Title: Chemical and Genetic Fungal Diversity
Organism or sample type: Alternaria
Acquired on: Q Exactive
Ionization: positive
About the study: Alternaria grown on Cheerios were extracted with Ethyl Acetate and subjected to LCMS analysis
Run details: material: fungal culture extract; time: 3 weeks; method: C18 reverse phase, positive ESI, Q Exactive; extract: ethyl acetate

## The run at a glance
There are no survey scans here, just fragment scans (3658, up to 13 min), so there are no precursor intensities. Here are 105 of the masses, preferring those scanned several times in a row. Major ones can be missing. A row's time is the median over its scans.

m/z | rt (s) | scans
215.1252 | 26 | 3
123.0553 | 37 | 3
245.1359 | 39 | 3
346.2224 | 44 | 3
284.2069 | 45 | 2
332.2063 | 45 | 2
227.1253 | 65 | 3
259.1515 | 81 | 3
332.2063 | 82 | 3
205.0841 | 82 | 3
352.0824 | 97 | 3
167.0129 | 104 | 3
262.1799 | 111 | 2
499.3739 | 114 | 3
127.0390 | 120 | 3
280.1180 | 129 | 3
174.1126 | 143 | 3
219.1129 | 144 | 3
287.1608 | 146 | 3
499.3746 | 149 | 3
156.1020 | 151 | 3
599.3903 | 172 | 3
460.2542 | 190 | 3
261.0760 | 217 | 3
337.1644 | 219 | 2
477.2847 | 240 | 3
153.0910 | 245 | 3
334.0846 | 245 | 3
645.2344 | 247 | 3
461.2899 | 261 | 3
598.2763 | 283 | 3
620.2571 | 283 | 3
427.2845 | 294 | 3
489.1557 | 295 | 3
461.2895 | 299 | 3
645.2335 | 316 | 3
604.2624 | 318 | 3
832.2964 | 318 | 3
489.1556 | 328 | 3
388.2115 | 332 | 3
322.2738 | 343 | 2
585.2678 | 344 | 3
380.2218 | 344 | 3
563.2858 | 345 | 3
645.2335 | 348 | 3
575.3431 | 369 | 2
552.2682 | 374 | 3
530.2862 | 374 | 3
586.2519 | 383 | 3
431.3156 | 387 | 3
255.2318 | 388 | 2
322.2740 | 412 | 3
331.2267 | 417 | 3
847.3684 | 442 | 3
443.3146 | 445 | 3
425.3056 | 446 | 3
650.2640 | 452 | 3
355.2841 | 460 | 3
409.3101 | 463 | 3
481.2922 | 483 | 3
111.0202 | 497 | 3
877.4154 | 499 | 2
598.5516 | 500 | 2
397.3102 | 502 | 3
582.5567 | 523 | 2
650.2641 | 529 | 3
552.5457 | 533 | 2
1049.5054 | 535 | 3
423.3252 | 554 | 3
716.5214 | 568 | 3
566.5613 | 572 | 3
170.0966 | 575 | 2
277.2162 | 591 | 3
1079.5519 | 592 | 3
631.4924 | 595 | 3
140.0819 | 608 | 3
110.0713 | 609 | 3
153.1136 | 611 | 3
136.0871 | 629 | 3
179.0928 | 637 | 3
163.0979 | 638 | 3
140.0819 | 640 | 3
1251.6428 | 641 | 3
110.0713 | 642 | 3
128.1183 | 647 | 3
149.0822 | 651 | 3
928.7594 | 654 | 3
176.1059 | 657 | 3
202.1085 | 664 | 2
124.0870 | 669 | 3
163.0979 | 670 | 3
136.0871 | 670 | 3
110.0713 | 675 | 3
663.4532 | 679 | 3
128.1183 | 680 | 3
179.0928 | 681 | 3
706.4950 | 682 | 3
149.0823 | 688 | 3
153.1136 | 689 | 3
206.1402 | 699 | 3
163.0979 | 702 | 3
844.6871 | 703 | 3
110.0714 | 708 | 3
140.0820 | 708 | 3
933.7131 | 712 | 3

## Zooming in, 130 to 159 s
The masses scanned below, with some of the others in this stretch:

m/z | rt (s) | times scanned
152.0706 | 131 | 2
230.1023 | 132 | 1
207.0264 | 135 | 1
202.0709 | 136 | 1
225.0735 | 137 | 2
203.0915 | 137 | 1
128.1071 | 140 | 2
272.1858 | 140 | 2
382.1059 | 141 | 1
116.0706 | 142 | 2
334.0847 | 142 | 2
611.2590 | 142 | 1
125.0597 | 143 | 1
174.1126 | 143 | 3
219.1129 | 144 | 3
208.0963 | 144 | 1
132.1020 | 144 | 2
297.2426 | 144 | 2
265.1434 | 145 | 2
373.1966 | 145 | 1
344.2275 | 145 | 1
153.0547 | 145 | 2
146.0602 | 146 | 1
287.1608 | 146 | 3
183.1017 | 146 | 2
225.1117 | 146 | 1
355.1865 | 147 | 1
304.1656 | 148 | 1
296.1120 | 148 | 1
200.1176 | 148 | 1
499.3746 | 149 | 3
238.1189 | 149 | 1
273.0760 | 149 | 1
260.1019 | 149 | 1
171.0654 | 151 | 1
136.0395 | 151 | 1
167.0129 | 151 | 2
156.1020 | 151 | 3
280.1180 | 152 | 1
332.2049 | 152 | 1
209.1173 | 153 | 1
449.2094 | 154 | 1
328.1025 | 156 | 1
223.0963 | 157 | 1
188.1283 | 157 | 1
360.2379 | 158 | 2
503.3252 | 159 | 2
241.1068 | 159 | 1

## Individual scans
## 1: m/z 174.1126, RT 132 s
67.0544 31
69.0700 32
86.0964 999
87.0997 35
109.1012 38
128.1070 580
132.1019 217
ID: Tentatively N-acetyl-l-leucine, CC(=O)NC(CC(C)C)C(=O)O or a related isomer (C8H15NO3, [M+H]+). Likely class: Carboxylic acids and derivatives.
Annotated peaks: m/z 86.0964 C5H12N+ (loss of C3H4O3); m/z 128.1070 C7H14NO+ (loss of CH2O2); m/z 132.1019 C6H14NO2+ (loss of C2H2O)

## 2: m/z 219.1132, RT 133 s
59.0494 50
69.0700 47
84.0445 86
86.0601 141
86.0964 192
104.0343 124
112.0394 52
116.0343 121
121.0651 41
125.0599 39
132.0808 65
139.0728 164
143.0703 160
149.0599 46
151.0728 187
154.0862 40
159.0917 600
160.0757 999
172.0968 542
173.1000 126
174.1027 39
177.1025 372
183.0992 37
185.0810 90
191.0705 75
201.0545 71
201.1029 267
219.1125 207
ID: Likely formula C12H14N2O2 ([M+H]+, ion C12H15N2O2+).
Chance of each structure for C12H14N2O2 [M+H]+: N-Acetylserotonin, CC(=O)NCCc1c[nH]c2ccc(O)cc12, p=15%; not listed, p=85%
Annotated peaks: m/z 59.0494 C3H7O+; m/z 69.0700 C5H9+; m/z 84.0445 C4H6NO+; m/z 86.0601 C4H8NO+; m/z 112.0394 C5H6NO2+; m/z 121.0651 C8H9O+ (loss of C4H6N2O); m/z 132.0808 C9H10N+ (loss of C3H5NO2); m/z 149.0599 C9H9O2+ (loss of C3H6N2); m/z 154.0862 C8H12NO2+ (loss of C4H3N); m/z 159.0917 C10H11N2+ (loss of C2H4O2); m/z 160.0757 C10H10NO+ (loss of C2H5NO); m/z 177.1025 C10H13N2O+ (loss of C2H2O); m/z 201.1029 C12H13N2O+ (loss of H2O); m/z 219.1125 C12H15N2O2+ precursor

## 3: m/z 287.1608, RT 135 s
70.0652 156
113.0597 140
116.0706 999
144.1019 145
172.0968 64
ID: Likely formula C13H22N2O5 ([M+H]+, ion C13H23N2O5+). Likely class: Carboxylic acids and derivatives.
Chance of each structure for C13H22N2O5 [M+H]+: CC(O)C(=O)NC(C(=O)N1CCCC1C(=O)O)C(C)C (in silico), p=13%; not listed, p=87%
Annotated peaks: m/z 70.0652 C4H8N+; m/z 113.0597 C6H9O2+; m/z 116.0706 C5H10NO2+; m/z 144.1019 C7H14NO2+; m/z 172.0968 C8H14NO3+

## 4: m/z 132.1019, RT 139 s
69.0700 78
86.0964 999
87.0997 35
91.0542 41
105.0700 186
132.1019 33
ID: Likely formula C6H13NO2 ([M+H]+, ion C6H14NO2+).
Chance of each structure for C6H13NO2 [M+H]+: Leucine, CC(C)CC(N)C(=O)O, p=15%; Isoleucine, CCC(C)C(N)C(=O)O, p=4%; Norleucine, CCCCC(N)C(=O)O, p=4%; not listed, p=77%
Annotated peaks: m/z 69.0700 C5H9+ (loss of CH5NO2); m/z 86.0964 C5H12N+ (loss of CH2O2); m/z 132.1019 C6H14NO2+ precursor

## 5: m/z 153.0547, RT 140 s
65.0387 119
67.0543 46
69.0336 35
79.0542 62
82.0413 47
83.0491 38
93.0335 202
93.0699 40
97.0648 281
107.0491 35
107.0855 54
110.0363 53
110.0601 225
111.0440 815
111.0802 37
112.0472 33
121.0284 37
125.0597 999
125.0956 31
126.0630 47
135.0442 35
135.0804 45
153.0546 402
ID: Ion formula C8H9O3+; adduct and structure open.
Annotated peaks: m/z 65.0387 C5H5+ (loss of C3H4O3); m/z 67.0543 C5H7+ (loss of C3H2O3); m/z 79.0542 C6H7+ (loss of C2H2O3); m/z 93.0335 C6H5O+ (loss of C2H4O2); m/z 97.0648 C6H9O+ (loss of C2O2); m/z 111.0440 C6H7O2+ (loss of C2H2O); m/z 125.0597 C7H9O2+ (loss of CO); m/z 153.0546 C8H9O3+ precursor

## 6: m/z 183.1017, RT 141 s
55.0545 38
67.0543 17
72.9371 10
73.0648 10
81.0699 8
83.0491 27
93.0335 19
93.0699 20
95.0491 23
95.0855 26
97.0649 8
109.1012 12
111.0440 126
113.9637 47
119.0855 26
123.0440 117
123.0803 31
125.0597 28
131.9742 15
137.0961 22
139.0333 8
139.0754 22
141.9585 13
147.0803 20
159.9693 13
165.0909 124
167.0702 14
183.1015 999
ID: Ion formula C10H15O3+; adduct and structure open.
Annotated peaks: m/z 55.0545 C4H7+; m/z 67.0543 C5H7+; m/z 73.0648 C4H9O+; m/z 81.0699 C6H9+; m/z 83.0491 C5H7O+; m/z 93.0335 C6H5O+ (loss of C4H10O2); m/z 93.0699 C7H9+ (loss of C3H6O3); m/z 95.0491 C6H7O+ (loss of C4H8O2); m/z 95.0855 C7H11+ (loss of C3H4O3); m/z 97.0649 C6H9O+ (loss of C4H6O2); m/z 109.1012 C8H13+ (loss of C2H2O3); m/z 111.0440 C6H7O2+ (loss of C4H8O); m/z 119.0855 C9H11+ (loss of CH2O2 + H2O); m/z 123.0440 C7H7O2+ (loss of C3H8O); m/z 123.0803 C8H11O+ (loss of C2H4O2); m/z 125.0597 C7H9O2+ (loss of C3H6O); m/z 137.0961 C9H13O+ (loss of CH2O2); m/z 139.0754 C8H11O2+ (loss of C2H4O); m/z 147.0803 C10H11O+ (loss of 2 H2O); m/z 165.0909 C10H13O2+ (loss of H2O); m/z 167.0702 C9H11O3+ (loss of CH4); m/z 183.1015 C10H15O3+ precursor

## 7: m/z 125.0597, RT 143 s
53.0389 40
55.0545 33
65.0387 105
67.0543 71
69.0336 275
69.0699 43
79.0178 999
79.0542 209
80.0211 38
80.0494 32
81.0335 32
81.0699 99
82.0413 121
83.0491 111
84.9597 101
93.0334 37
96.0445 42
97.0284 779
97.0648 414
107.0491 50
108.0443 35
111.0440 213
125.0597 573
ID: Ion formula C7H9O2+; adduct and structure open.
Annotated peaks: m/z 53.0389 C4H5+ (loss of C3H4O2); m/z 65.0387 C5H5+ (loss of C2H4O2); m/z 67.0543 C5H7+ (loss of C2H2O2); m/z 69.0336 C4H5O+ (loss of C3H4O); m/z 69.0699 C5H9+ (loss of C2O2); m/z 79.0178 C5H3O+ (loss of C2H6O); m/z 79.0542 C6H7+ (loss of CH2O2); m/z 81.0699 C6H9+ (loss of CO2); m/z 83.0491 C5H7O+ (loss of C2H2O); m/z 97.0284 C5H5O2+ (loss of C2H4); m/z 97.0648 C6H9O+ (loss of CO); m/z 107.0491 C7H7O+ (loss of H2O); m/z 111.0440 C6H7O2+ (loss of CH2); m/z 125.0597 C7H9O2+ precursor

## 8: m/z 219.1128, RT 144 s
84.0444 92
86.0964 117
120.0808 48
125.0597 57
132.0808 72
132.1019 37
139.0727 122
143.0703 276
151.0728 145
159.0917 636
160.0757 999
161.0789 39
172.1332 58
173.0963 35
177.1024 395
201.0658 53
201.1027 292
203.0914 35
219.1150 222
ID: Likely formula C12H14N2O2 ([M+H]+, ion C12H15N2O2+). Likely class: Indoles and derivatives.
Annotated peaks: m/z 84.0444 C4H6NO+; m/z 120.0808 C8H10N+ (loss of C4H5NO2); m/z 125.0597 C7H9O2+ (loss of C5H6N2); m/z 132.0808 C9H10N+ (loss of C3H5NO2); m/z 159.0917 C10H11N2+ (loss of C2H4O2); m/z 160.0757 C10H10NO+ (loss of C2H5NO); m/z 177.1024 C10H13N2O+ (loss of C2H2O); m/z 201.1027 C12H13N2O+ (loss of H2O); m/z 219.1150 C12H15N2O2+ precursor

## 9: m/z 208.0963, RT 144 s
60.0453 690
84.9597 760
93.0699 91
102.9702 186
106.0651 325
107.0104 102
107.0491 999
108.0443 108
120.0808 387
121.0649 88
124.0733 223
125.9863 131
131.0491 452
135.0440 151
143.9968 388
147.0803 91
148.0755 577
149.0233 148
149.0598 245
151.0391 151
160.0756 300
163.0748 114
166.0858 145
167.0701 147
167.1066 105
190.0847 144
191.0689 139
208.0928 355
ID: [M+H]+ of C11H13NO3; best candidate, uncertain: 3-acetamido-3-phenylpropanoic acid, CC(=O)NC(CC(=O)O)c1ccccc1.
Chance of each structure for C11H13NO3 [M+H]+: 3-acetamido-3-phenylpropanoic acid, CC(=O)NC(CC(=O)O)c1ccccc1, p=56%; not listed, p=44%
Annotated peaks: m/z 60.0453 C2H6NO+; m/z 93.0699 C7H9+; m/z 106.0651 C7H8N+; m/z 107.0491 C7H7O+; m/z 108.0443 C6H6NO+; m/z 120.0808 C8H10N+ (loss of C3H4O3); m/z 121.0649 C8H9O+ (loss of C3H5NO2); m/z 131.0491 C9H7O+ (loss of C2H7NO2); m/z 135.0440 C8H7O2+ (loss of C3H7NO); m/z 147.0803 C10H11O+ (loss of CH3NO2); m/z 148.0755 C9H10NO+ (loss of C2H4O2); m/z 149.0233 C8H5O3+ (loss of C3H9N); m/z 149.0598 C9H9O2+ (loss of C2H5NO); m/z 151.0391 C8H7O3+ (loss of C3H7N); m/z 160.0756 C10H10NO+ (loss of CH4O2); m/z 163.0748 C10H11O2+ (loss of CH3NO); m/z 166.0858 C9H12NO2+ (loss of C2H2O); m/z 167.0701 C9H11O3+ (loss of C2H3N)

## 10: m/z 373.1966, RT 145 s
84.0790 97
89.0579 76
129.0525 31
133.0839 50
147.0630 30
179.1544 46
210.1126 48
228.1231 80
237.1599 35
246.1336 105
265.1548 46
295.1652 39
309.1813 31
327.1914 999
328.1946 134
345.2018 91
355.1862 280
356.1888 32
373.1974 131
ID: Likely formula C17H28N2O7 ([M+H]+, ion C17H29N2O7+).
Annotated peaks: m/z 179.1544 C11H19N2+; m/z 210.1126 C11H16NO3+; m/z 228.1231 C11H18NO4+; m/z 246.1336 C11H20NO5+; m/z 265.1548 C14H21N2O3+; m/z 327.1914 C16H27N2O5+ (loss of CH2O2); m/z 345.2018 C16H29N2O6+ (loss of CO); m/z 355.1862 C17H27N2O6+ (loss of H2O); m/z 373.1974 C17H29N2O7+ precursor

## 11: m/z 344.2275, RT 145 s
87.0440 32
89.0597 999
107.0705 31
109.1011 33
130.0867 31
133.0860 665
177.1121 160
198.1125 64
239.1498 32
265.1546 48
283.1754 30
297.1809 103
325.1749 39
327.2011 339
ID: Best structure, with high confidence: heptaethylene glycol, OCCOCCOCCOCCOCCOCCOCCO (C14H30O8, [M+NH4]+). Likely class: Organooxygen compounds.
Chance of each structure for C14H30O8 [M+NH4]+: heptaethylene glycol, OCCOCCOCCOCCOCCOCCOCCO, p=95%; not listed, p=5%
Annotated peaks: m/z 89.0597 C4H9O2+ (*CCOCCO); m/z 133.0860 C6H13O3+ (*CCOCCOCCO); m/z 177.1121 C8H17O4+ (*CCOCCOCCOCCO); m/z 327.2011 C14H31O8+ (loss of NH3)

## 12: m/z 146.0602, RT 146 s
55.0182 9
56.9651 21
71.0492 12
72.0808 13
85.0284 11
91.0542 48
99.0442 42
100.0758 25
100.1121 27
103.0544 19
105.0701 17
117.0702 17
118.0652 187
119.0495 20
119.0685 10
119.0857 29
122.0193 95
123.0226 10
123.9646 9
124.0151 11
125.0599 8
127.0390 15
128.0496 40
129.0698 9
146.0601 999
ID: Ion formula C9H8NO+; adduct and structure open.
Annotated peaks: m/z 55.0182 C3H3O+ (loss of C6H5N); m/z 91.0542 C7H7+ (loss of C2HNO); m/z 103.0544 C8H7+ (loss of HNCO); m/z 118.0652 C8H8N+ (loss of CO); m/z 119.0495 C8H7O+ (loss of HCN); m/z 128.0496 C9H6N+ (loss of H2O); m/z 146.0601 C9H8NO+ precursor

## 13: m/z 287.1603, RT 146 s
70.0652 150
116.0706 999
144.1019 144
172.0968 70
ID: Likely formula C13H22N2O5 ([M+H]+, ion C13H23N2O5+). Likely class: Carboxylic acids and derivatives.
Chance of each structure for C13H22N2O5 [M+H]+: CC(O)C(=O)NC(C(=O)N1CCCC1C(=O)O)C(C)C (in silico), p=13%; not listed, p=87%
Annotated peaks: m/z 70.0652 C4H8N+; m/z 116.0706 C5H10NO2+; m/z 144.1019 C7H14NO2+; m/z 172.0968 C8H14NO3+

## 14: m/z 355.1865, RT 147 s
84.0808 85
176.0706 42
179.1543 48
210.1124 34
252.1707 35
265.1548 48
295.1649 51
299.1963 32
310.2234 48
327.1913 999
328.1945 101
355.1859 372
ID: Appears at about the same time as scan 10, and the two masses fit one molecule, C17H28N2O7, as [M+H]+ there and [M+H-H2O]+ here. So this ion is probably C17H27N2O6+.
Annotated peaks: m/z 84.0808 C5H10N+; m/z 176.0706 C10H10NO2+; m/z 179.1543 C11H19N2+; m/z 265.1548 C14H21N2O3+ (loss of C3H6O3); m/z 295.1649 C15H23N2O4+ (loss of C2H4O2); m/z 327.1913 C16H27N2O5+ (loss of CO); m/z 355.1859 C17H27N2O6+ precursor

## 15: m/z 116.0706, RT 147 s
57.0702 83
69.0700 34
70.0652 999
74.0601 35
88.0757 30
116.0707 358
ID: Ion formula C5H10NO2+; adduct and structure open. Likely class: Carboxylic acids and derivatives.
Annotated peaks: m/z 57.0702 C4H9+ (loss of CHNO2); m/z 70.0652 C4H8N+ (loss of CH2O2); m/z 116.0707 C5H10NO2+ precursor

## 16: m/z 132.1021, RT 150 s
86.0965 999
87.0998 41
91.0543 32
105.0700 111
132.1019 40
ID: Likely formula C6H13NO2 ([M+H]+, ion C6H14NO2+).
Chance of each structure for C6H13NO2 [M+H]+: Leucine, CC(C)CC(N)C(=O)O, p=15%; Isoleucine, CCC(C)C(N)C(=O)O, p=4%; Norleucine, CCCCC(N)C(=O)O, p=4%; not listed, p=77%
Annotated peaks: m/z 86.0965 C5H12N+ (loss of CH2O2); m/z 132.1019 C6H14NO2+ precursor

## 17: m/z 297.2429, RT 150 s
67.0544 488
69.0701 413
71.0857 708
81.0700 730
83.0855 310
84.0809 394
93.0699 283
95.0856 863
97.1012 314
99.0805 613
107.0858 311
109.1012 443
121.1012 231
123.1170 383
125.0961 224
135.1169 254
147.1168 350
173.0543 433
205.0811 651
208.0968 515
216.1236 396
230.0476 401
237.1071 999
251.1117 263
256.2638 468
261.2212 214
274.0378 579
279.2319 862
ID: Precursor loses H2O to 279.2319, 2 H2O to 261.2212. Small ions: 135.1169 C10H15+, 125.0961 C8H13O+, 123.1170 C9H15+, 121.1012 C9H13+, 109.1012 C8H13+, 107.0858 C8H11+, 99.0805 C6H11O+, 97.1012 C7H13+, 95.0856 C7H11+, 93.0699 C7H9+, 84.0809 C5H10N+, 83.0855 C6H11+, 81.0700 C6H9+, 71.0857 C5H11+, 69.0701 C5H9+, 67.0544 C5H7+. Commonly read as 84.0809 (lysine or pipecolate immonium), though other structures fit.

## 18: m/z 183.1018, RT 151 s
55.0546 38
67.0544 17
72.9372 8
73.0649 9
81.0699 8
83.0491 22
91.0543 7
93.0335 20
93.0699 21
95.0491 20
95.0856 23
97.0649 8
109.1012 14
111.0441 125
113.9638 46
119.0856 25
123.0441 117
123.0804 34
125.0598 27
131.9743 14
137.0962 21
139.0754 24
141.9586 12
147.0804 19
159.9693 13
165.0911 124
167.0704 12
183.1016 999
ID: Ion formula C10H15O3+; adduct and structure open.
Annotated peaks: m/z 55.0546 C4H7+; m/z 67.0544 C5H7+; m/z 73.0649 C4H9O+; m/z 81.0699 C6H9+; m/z 83.0491 C5H7O+; m/z 91.0543 C7H7+ (loss of C3H8O3); m/z 93.0335 C6H5O+ (loss of C4H10O2); m/z 93.0699 C7H9+ (loss of C3H6O3); m/z 95.0491 C6H7O+ (loss of C4H8O2); m/z 95.0856 C7H11+ (loss of C3H4O3); m/z 97.0649 C6H9O+ (loss of C4H6O2); m/z 109.1012 C8H13+ (loss of C2H2O3); m/z 111.0441 C6H7O2+ (loss of C4H8O); m/z 119.0856 C9H11+ (loss of CH2O2 + H2O); m/z 123.0441 C7H7O2+ (loss of C3H8O); m/z 123.0804 C8H11O+ (loss of C2H4O2); m/z 125.0598 C7H9O2+ (loss of C3H6O); m/z 137.0962 C9H13O+ (loss of CH2O2); m/z 139.0754 C8H11O2+ (loss of C2H4O); m/z 147.0804 C10H11O+ (loss of 2 H2O); m/z 165.0911 C10H13O2+ (loss of H2O); m/z 167.0704 C9H11O3+ (loss of CH4); m/z 183.1016 C10H15O3+ precursor

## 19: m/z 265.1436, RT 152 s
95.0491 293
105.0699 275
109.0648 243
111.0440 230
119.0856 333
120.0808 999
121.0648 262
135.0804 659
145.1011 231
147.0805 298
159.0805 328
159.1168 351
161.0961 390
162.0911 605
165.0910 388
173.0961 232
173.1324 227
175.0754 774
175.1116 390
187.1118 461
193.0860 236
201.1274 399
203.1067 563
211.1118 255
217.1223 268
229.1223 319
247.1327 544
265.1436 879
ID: Precursor loses H2O to 247.1327, 2 H2O to 229.1223, CH2O2 + H2O to 201.1274, C6H10O4 to 119.0856. Small ions: 173.1324 C13H17+, 159.1168 C12H15+, 145.1011 C11H13+, 135.0804 C9H11O+, 121.0648 C8H9O+, 120.0808 C8H10N+, 119.0856 C9H11+, 111.0440 C6H7O2+, 109.0648 C7H9O+, 105.0699 C8H9+, 95.0491 C6H7O+. Commonly read as 120.0808 (phenylalanine immonium), though other structures fit.

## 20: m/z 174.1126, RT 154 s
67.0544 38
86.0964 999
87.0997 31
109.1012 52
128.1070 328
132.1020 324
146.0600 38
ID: Neutral formula C8H15NO3 ([M+H]+); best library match N-acetyl-l-leucine, SMILES C(C)(=O)NC(CC(C)C)C(=O)O. The isomer N-Acetyl-D-allo-isoleucine (CCC(C)C(NC(C)=O)C(=O)O) fits about as well. (Carboxylic acids and derivatives).
Annotated peaks: m/z 86.0964 C5H12N+ (loss of C3H4O3); m/z 128.1070 C7H14NO+ (loss of CH2O2); m/z 132.1020 C6H14NO2+ (loss of C2H2O)

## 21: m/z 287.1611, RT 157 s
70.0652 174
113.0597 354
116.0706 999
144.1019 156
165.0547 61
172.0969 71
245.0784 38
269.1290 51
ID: Likely formula C13H22N2O5 ([M+H]+, ion C13H23N2O5+). Likely class: Carboxylic acids and derivatives.
Chance of each structure for C13H22N2O5 [M+H]+: CC(O)C(=O)NC(C(=O)N1CCCC1C(=O)O)C(C)C (in silico), p=13%; not listed, p=87%
Annotated peaks: m/z 70.0652 C4H8N+; m/z 113.0597 C6H9O2+; m/z 116.0706 C5H10NO2+; m/z 144.1019 C7H14NO2+; m/z 172.0969 C8H14NO3+

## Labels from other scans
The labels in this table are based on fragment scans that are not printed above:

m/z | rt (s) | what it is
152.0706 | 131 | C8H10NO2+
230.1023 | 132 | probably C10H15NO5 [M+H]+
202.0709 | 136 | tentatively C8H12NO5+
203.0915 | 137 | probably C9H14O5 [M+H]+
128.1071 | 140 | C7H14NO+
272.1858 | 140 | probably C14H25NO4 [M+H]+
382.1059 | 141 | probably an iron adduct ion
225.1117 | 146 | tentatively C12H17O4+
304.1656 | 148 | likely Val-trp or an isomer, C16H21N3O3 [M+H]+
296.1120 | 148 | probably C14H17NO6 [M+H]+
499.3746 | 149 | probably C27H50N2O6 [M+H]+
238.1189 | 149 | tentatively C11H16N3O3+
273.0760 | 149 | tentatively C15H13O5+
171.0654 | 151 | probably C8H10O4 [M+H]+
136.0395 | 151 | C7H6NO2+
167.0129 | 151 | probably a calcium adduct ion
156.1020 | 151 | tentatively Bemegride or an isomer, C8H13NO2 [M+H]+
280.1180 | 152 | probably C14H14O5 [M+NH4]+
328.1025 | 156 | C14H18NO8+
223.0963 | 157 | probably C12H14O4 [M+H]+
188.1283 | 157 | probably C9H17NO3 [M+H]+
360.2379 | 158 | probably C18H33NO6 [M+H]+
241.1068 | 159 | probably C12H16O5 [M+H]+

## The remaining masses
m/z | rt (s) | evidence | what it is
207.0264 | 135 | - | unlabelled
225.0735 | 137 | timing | probably [M+Na]+ of the molecule that gives 203.0915 (C9H14O5)
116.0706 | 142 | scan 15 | C5H10NO2+
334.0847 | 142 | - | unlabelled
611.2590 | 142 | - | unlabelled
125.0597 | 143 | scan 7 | C7H9O2+
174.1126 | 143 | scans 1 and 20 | putatively N-acetyl-l-leucine or an isomer, C8H15NO3 [M+H]+
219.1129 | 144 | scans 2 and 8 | probably C12H14N2O2 [M+H]+
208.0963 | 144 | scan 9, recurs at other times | tentatively 3-acetamido-3-phenylpropanoic acid, C11H13NO3 [M+H]+ (perhaps background, or a peak's tail)
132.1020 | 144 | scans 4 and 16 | probably C6H13NO2 [M+H]+
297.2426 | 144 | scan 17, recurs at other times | unlabelled (perhaps background, or a peak's tail)
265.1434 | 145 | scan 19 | unlabelled
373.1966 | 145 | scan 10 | probably C17H28N2O7 [M+H]+
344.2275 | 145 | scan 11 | heptaethylene glycol, C14H30O8 [M+NH4]+, usually a lab contaminant
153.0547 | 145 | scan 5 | C8H9O3+
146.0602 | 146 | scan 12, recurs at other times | C9H8NO+ (perhaps background, or a peak's tail)
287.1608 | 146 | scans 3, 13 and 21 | probably C13H22N2O5 [M+H]+
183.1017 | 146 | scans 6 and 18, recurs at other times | C10H15O3+ (perhaps background, or a peak's tail)
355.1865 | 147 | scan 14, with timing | probably [M+H-H2O]+ of the molecule that gives 373.1966 (C17H28N2O7)
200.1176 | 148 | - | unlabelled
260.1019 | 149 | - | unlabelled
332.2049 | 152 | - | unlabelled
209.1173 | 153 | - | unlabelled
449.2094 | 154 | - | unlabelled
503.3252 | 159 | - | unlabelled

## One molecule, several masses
- At 137 s, 2 masses probably come from one molecule, C9H14O5: 203.0915 [M+H]+ and 225.0735 [M+Na]+.
- At 145 s, 2 masses probably come from one molecule, C17H28N2O7: 373.1966 [M+H]+ and 355.1865 [M+H-H2O]+.